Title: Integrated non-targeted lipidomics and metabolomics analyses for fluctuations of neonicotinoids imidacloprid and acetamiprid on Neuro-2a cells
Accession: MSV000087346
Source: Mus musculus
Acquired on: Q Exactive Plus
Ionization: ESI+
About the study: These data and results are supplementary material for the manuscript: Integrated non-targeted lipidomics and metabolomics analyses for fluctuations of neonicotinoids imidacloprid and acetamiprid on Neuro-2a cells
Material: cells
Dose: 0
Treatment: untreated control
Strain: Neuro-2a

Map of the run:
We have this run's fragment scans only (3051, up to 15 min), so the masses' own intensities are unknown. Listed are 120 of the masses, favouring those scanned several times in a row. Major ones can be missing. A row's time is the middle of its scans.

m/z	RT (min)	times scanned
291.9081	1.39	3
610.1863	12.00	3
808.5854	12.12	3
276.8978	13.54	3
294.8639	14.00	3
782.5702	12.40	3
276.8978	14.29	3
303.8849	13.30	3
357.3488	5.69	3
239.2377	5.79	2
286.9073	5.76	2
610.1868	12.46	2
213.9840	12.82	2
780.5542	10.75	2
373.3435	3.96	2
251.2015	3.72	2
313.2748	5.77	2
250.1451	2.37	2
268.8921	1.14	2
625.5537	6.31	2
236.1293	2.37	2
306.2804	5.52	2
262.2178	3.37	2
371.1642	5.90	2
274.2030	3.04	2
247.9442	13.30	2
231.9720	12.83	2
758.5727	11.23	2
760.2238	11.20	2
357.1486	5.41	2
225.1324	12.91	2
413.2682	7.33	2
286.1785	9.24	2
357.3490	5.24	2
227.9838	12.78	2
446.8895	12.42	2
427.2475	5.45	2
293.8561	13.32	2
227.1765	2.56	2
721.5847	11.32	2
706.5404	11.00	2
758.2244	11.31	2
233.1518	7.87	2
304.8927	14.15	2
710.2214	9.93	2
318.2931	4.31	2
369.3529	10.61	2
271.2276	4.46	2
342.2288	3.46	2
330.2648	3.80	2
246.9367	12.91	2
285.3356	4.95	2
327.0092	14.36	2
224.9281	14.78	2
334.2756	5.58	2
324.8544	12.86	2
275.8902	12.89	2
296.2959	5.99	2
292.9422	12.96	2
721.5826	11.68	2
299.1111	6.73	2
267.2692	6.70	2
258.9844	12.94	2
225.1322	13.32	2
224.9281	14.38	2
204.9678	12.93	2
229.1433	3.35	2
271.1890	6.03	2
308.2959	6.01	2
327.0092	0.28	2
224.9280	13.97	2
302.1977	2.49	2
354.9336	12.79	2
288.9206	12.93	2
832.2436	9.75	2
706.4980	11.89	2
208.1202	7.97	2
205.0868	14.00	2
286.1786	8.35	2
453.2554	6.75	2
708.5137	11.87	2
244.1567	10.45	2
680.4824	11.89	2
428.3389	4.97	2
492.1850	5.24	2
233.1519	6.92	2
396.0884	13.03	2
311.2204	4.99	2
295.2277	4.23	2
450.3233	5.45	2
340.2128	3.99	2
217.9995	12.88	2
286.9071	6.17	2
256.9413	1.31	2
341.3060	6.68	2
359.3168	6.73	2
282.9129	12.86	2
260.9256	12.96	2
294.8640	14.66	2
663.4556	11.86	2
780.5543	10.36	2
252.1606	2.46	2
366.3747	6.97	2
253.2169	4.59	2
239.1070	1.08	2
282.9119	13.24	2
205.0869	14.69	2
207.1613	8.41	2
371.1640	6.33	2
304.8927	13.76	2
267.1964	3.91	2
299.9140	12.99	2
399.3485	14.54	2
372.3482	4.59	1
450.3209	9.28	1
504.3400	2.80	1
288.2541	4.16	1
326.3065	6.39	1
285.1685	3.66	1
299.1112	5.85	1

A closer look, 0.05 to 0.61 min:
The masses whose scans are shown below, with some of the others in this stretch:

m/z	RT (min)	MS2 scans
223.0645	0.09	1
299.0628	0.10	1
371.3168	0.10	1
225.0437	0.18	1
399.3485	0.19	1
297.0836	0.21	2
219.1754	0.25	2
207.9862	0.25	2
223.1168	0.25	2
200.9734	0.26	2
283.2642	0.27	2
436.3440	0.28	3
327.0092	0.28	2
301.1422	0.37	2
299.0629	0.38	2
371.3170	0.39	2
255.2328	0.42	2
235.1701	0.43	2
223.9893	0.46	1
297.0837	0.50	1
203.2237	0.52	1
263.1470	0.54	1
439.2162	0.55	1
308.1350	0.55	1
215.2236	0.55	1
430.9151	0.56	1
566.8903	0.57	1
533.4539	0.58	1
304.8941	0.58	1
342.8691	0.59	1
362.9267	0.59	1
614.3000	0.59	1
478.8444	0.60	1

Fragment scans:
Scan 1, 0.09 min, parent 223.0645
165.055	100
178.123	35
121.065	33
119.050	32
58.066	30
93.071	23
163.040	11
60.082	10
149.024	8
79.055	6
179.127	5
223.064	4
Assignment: Fragments with one fitting formula: 121.065 C8H9O+, 93.071 C7H9+, 79.055 C6H7+. No confident formula. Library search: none.

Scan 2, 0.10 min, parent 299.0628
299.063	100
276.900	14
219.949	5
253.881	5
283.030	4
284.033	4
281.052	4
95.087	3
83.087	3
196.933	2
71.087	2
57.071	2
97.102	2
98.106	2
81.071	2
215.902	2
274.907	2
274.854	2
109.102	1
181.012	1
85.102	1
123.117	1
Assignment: Losses from the precursor: H2O to 281.052. Fragments with one fitting formula: 97.102 C7H13+, 95.087 C7H11+, 85.102 C6H13+, 83.087 C6H11+, 81.071 C6H9+, 71.087 C5H11+. No confident formula. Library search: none.

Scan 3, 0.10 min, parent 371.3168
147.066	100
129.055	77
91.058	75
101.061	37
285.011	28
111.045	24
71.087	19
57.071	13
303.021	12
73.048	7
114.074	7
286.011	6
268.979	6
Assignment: [M+H]+ of C22H42O4; probably Di(2-ethylhexyl) adipate, CCCCC(CC)COC(=O)CCCCC(=O)OCC(CC)CCCC or a near isomer. (p = 0.84). Likely class: Fatty Acyls.
Fragment ions: 57.071: C4H9+ | 71.087: C5H11+ | 101.061: C5H9O2+ | 111.045: C6H7O2+ | 129.055: C6H9O3+ | 147.066: C6H11O4+
Possible structures for C22H42O4 [M+H]+ (probability): Di(2-ethylhexyl) adipate, CCCCC(CC)COC(=O)CCCCC(=O)OCC(CC)CCCC, p=0.36 | Dioctyl adipate, CCCCCCCCOC(=O)CCCCC(=O)OCCCCCCCC, p=0.07 | not listed, p=0.57

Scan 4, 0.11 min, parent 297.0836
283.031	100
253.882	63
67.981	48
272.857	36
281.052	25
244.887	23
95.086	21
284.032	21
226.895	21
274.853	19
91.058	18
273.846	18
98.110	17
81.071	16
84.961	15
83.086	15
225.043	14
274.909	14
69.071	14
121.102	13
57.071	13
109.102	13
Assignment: Fragments with one fitting formula: 95.086 C7H11+, 83.086 C6H11+, 81.071 C6H9+, 57.071 C4H9+. No confident formula. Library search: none.

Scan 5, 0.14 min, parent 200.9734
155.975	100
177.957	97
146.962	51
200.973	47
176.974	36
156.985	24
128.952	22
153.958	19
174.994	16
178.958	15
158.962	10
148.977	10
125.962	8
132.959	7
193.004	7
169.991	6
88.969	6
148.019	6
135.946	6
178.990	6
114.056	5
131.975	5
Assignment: Reads as inorganic or metal-containing ion. (p = 0.80)

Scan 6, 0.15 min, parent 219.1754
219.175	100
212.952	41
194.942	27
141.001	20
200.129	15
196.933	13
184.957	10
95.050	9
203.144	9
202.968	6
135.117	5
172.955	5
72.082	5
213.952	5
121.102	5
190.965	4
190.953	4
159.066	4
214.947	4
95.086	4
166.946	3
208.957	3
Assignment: Tentative composition C15H23O+. Some main peaks are unassigned, so the spectrum may be mixed.

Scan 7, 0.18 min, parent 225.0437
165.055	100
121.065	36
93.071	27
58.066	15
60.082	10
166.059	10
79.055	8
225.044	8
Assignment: Fragments with one fitting formula: 121.065 C8H9O+, 93.071 C7H9+, 79.055 C6H7+. No confident formula. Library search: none.

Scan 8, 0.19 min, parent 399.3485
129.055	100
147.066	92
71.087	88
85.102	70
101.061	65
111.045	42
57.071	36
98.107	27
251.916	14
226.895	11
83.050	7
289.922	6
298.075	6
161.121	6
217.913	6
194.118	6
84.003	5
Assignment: C24H47O4+; most likely C24H46O4 as [M+H]+. No structure assigned. (p = 0.97). Likely class: Fatty Acyls.
Fragment ions: 57.071: C4H9+ | 71.087: C5H11+ | 83.050: C5H7O+ | 85.102: C6H13+ | 101.061: C5H9O2+ | 111.045: C6H7O2+ | 129.055: C6H9O3+ | 147.066: C6H11O4+
Possible structures for C24H46O4 [M+H]+ (probability): bis(7-methyloctyl) hexanedioate, CC(C)CCCCCCOC(=O)CCCCC(=O)OCCCCCCC(C)C, p=0.16 | dinonyl hexanedioate, CCCCCCCCCOC(=O)CCCCC(=O)OCCCCCCCCC, p=0.03 | not listed, p=0.81

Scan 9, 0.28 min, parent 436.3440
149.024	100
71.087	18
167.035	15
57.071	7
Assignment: C26H46NO4+; most likely C26H42O4 as [M+NH4]+. No structure assigned. (p = 0.93). Likely class: Benzene and substituted derivatives.
Fragment ions: 57.071: C4H9+ | 71.087: C5H11+ | 149.024: C8H5O3+ | 167.035: C8H7O4+
Possible structures for C26H42O4 [M+NH4]+ (probability): Dinonyl phthalate, CCCCCCCCCOC(=O)c1ccccc1C(=O)OCCCCCCCCC, p=0.11 | Octyl decyl phthalate, CCCCCCCCCCOC(=O)c1ccccc1C(=O)OCCCCCCCC, p=0.05 | 1-O-heptyl 2-O-undecyl benzene-1,2-dicarboxylate, CCCCCCCCCCCOC(=O)c1ccccc1C(=O)OCCCCCCC, p=0.04 | bis(2-ethylheptyl) benzene-1,2-dicarboxylate, CCCCCC(CC)COC(=O)c1ccccc1C(=O)OCC(CC)CCCCC, p=0.03 | not listed, p=0.77

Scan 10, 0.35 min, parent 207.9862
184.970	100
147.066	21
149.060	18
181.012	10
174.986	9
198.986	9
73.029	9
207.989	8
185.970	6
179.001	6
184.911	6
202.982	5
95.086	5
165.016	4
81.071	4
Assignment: No confident formula. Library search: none.

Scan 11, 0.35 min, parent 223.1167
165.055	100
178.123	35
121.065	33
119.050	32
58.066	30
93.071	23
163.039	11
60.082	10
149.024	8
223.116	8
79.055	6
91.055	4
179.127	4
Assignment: Ion formula C12H16NO3+; adduct and structure open. What was isolated is the M+1 isotope of that ion. (p = 0.90)

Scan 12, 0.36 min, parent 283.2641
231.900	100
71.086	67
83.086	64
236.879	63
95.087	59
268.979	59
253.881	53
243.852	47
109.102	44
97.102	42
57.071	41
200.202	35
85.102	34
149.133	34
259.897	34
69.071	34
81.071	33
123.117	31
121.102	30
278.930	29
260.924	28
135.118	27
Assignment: Tentative composition C18H35O2+.

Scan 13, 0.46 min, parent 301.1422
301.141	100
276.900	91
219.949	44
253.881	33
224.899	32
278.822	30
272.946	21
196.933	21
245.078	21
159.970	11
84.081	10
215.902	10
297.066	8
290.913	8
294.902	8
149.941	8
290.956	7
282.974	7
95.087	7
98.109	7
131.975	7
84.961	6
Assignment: Fragments with one fitting formula: 95.087 C7H11+, 84.081 C5H10N+. No confident formula. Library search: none.

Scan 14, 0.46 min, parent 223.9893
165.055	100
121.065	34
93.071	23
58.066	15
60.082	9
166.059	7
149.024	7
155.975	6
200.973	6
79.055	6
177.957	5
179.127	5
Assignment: No confident formula. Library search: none.

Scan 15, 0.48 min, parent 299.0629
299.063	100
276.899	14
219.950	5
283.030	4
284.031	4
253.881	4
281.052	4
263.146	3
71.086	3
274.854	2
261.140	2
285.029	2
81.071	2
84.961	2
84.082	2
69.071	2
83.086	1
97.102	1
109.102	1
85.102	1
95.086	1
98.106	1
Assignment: Losses from the precursor: H2O to 281.052. Fragments with one fitting formula: 97.102 C7H13+, 95.086 C7H11+, 85.102 C6H13+, 84.082 C5H10N+, 83.086 C6H11+, 81.071 C6H9+, 71.086 C5H11+. Often a marker: 84.082 (lysine or pipecolate immonium); isomers are possible. No confident formula. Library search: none.

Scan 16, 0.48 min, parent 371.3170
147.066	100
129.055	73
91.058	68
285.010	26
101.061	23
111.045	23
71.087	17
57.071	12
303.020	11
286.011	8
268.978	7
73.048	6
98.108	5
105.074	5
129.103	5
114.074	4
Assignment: [M+H]+ of C22H42O4; probably Di(2-ethylhexyl) adipate, CCCCC(CC)COC(=O)CCCCC(=O)OCC(CC)CCCC or a near isomer. (p = 0.84). Likely class: Fatty Acyls.
Fragment ions: 57.071: C4H9+ | 71.087: C5H11+ | 101.061: C5H9O2+ | 111.045: C6H7O2+ | 129.055: C6H9O3+ | 147.066: C6H11O4+
Possible structures for C22H42O4 [M+H]+ (probability): Di(2-ethylhexyl) adipate, CCCCC(CC)COC(=O)CCCCC(=O)OCC(CC)CCCC, p=0.36 | Dioctyl adipate, CCCCCCCCOC(=O)CCCCC(=O)OCCCCCCCC, p=0.07 | not listed, p=0.57

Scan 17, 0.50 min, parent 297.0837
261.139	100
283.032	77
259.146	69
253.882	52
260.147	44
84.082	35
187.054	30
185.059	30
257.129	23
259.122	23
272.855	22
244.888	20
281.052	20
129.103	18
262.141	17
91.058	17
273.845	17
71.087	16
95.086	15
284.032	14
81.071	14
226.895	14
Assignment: Fragments with one fitting formula: 129.103 C6H13N2O+, 95.086 C7H11+, 84.082 C5H10N+, 81.071 C6H9+, 71.087 C5H11+. Often a marker: 84.082 (lysine or pipecolate immonium); isomers are possible. No confident formula. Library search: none.

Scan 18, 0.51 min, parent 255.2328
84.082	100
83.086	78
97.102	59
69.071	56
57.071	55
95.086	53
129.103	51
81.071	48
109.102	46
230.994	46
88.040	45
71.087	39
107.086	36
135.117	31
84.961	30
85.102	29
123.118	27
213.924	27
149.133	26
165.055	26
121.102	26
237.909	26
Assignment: Fragments with one fitting formula: 123.118 C9H15+, 109.102 C8H13+, 97.102 C7H13+, 95.086 C7H11+, 85.102 C6H13+, 83.086 C6H11+, 81.071 C6H9+, 71.087 C5H11+. No confident formula. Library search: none.

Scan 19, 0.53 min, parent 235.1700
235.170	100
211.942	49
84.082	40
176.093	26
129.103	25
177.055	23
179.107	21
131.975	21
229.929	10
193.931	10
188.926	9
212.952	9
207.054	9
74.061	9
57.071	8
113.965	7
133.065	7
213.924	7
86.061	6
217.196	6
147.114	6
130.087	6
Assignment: Losses from the precursor: C4H8 to 179.107. Fragments with one fitting formula: 84.082 C5H10N+. Often a marker: 84.082 (lysine or pipecolate immonium); isomers are possible. No confident formula. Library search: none.

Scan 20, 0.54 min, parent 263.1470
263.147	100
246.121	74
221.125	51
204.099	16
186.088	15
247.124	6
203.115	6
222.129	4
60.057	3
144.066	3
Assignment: [M+H]+ of C8H18N6O4; best candidate, uncertain: Streptidine, NC(N)=NC1C(O)C(O)C(O)C(N=C(N)N)C1O. (p = 0.54). Likely class: Organooxygen compounds.
Fragment ions: 186.088: C7H12N3O3+ (loss of CH7N3O) | 203.115: C7H15N4O3+ (loss of CH4N2O) | 204.099: C7H14N3O4+ (loss of CH5N3) | 221.125: C7H17N4O4+ (loss of CH2N2) | 246.121: C8H16N5O4+ (loss of NH3) | 263.147: C8H19N6O4+ (precursor)
Possible structures for C8H18N6O4 [M+H]+ (probability): Streptidine, NC(N)=NC1C(O)C(O)C(O)C(N=C(N)N)C1O, p=0.54 | NN=CNC1C(O)C(O)C(O)C(N=C(N)N)C1O, p=0.05 | not listed, p=0.41

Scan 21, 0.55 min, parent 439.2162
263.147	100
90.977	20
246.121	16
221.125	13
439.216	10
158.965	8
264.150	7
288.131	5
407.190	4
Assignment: C15H31N6O9+; most likely C15H30N6O9 as [M+H]+. No structure assigned. (p = 0.87). Likely class: Organooxygen compounds.
Fragment ions: 221.125: C7H17N4O4+ | 246.121: C8H16N5O4+ (loss of C7H15NO5) | 263.147: C8H19N6O4+ (loss of C7H12O5) | 407.190: C14H27N6O8+ (loss of CH4O) | 439.216: C15H31N6O9+ (precursor)

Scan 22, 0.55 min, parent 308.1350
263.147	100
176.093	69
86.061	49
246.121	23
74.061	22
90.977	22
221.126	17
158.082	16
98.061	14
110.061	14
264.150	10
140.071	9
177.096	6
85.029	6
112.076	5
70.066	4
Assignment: Tentative composition C12H22NO8+. The call may need more than this one scan. (p = 0.82).
Fragment ions: 70.066: C4H8N+ | 74.061: C3H8NO+ | 85.029: C4H5O2+ | 86.061: C4H8NO+ | 98.061: C5H8NO+ | 110.061: C6H8NO+ (loss of C6H14O7) | 112.076: C6H10NO+ (loss of C6H12O7) | 140.071: C7H10NO2+ (loss of C5H12O6) | 158.082: C7H12NO3+ (loss of C5H10O5) | 176.093: C7H14NO4+ (loss of C5H8O4)

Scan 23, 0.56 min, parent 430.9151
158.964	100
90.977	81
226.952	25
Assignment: Reads as salt cluster ion. (p = 0.84)

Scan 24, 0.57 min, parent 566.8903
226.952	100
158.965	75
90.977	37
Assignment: Reads as salt cluster ion. (p = 0.80)

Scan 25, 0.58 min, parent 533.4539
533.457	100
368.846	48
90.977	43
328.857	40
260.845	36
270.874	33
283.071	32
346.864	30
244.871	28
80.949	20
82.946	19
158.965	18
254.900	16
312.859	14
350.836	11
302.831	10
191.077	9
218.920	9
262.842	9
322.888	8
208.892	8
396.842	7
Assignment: Tentative composition C32H62NaO4+. This ion alone may not settle the call. Some main peaks are unassigned, so the spectrum may be mixed.

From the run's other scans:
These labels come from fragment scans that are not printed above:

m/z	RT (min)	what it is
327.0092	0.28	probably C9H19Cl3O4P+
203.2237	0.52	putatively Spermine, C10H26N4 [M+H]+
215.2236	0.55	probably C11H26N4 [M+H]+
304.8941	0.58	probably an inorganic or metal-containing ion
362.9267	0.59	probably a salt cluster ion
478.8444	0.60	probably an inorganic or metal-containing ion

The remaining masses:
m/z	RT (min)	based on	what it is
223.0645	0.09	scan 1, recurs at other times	unlabelled (perhaps background, or a peak's tail)
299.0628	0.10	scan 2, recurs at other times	unlabelled (perhaps background, or a peak's tail)
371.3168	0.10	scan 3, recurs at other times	likely Di(2-ethylhexyl) adipate or an isomer, C22H42O4 [M+H]+, usually a lab contaminant (perhaps background, or a peak's tail)
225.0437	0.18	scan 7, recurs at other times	unlabelled (perhaps background, or a peak's tail)
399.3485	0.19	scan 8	probably C24H46O4 [M+H]+
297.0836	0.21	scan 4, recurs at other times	unlabelled (perhaps background, or a peak's tail)
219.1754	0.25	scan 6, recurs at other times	tentatively C15H23O+ (the spectrum may be mixed) (perhaps background, or a peak's tail)
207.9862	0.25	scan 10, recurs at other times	unlabelled (perhaps background, or a peak's tail)
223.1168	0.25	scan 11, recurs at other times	perhaps an isotope peak of C12H16NO3+ (perhaps background, or a peak's tail)
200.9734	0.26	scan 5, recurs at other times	probably an inorganic or metal-containing ion (perhaps background, or a peak's tail)
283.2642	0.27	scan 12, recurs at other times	tentatively C18H35O2+ (perhaps background, or a peak's tail)
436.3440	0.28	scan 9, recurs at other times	probably C26H42O4 [M+NH4]+ (perhaps background, or a peak's tail)
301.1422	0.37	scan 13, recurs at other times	unlabelled (perhaps background, or a peak's tail)
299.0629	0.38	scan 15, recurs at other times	unlabelled (perhaps background, or a peak's tail)
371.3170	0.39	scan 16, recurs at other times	likely Di(2-ethylhexyl) adipate or an isomer, C22H42O4 [M+H]+, usually a lab contaminant (perhaps background, or a peak's tail)
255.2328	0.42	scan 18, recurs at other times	unlabelled (perhaps background, or a peak's tail)
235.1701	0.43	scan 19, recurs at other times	unlabelled (perhaps background, or a peak's tail)
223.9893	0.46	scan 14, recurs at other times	unlabelled (perhaps background, or a peak's tail)
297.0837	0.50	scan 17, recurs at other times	unlabelled (perhaps background, or a peak's tail)
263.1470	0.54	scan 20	tentatively Streptidine, C8H18N6O4 [M+H]+
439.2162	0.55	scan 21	probably C15H30N6O9 [M+H]+
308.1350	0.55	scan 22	tentatively C12H22NO8+
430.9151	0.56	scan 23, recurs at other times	probably a salt cluster ion (perhaps background, or a peak's tail)
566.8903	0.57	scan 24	probably a salt cluster ion
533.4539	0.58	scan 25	tentatively C32H62NaO4+ (the spectrum may be mixed)
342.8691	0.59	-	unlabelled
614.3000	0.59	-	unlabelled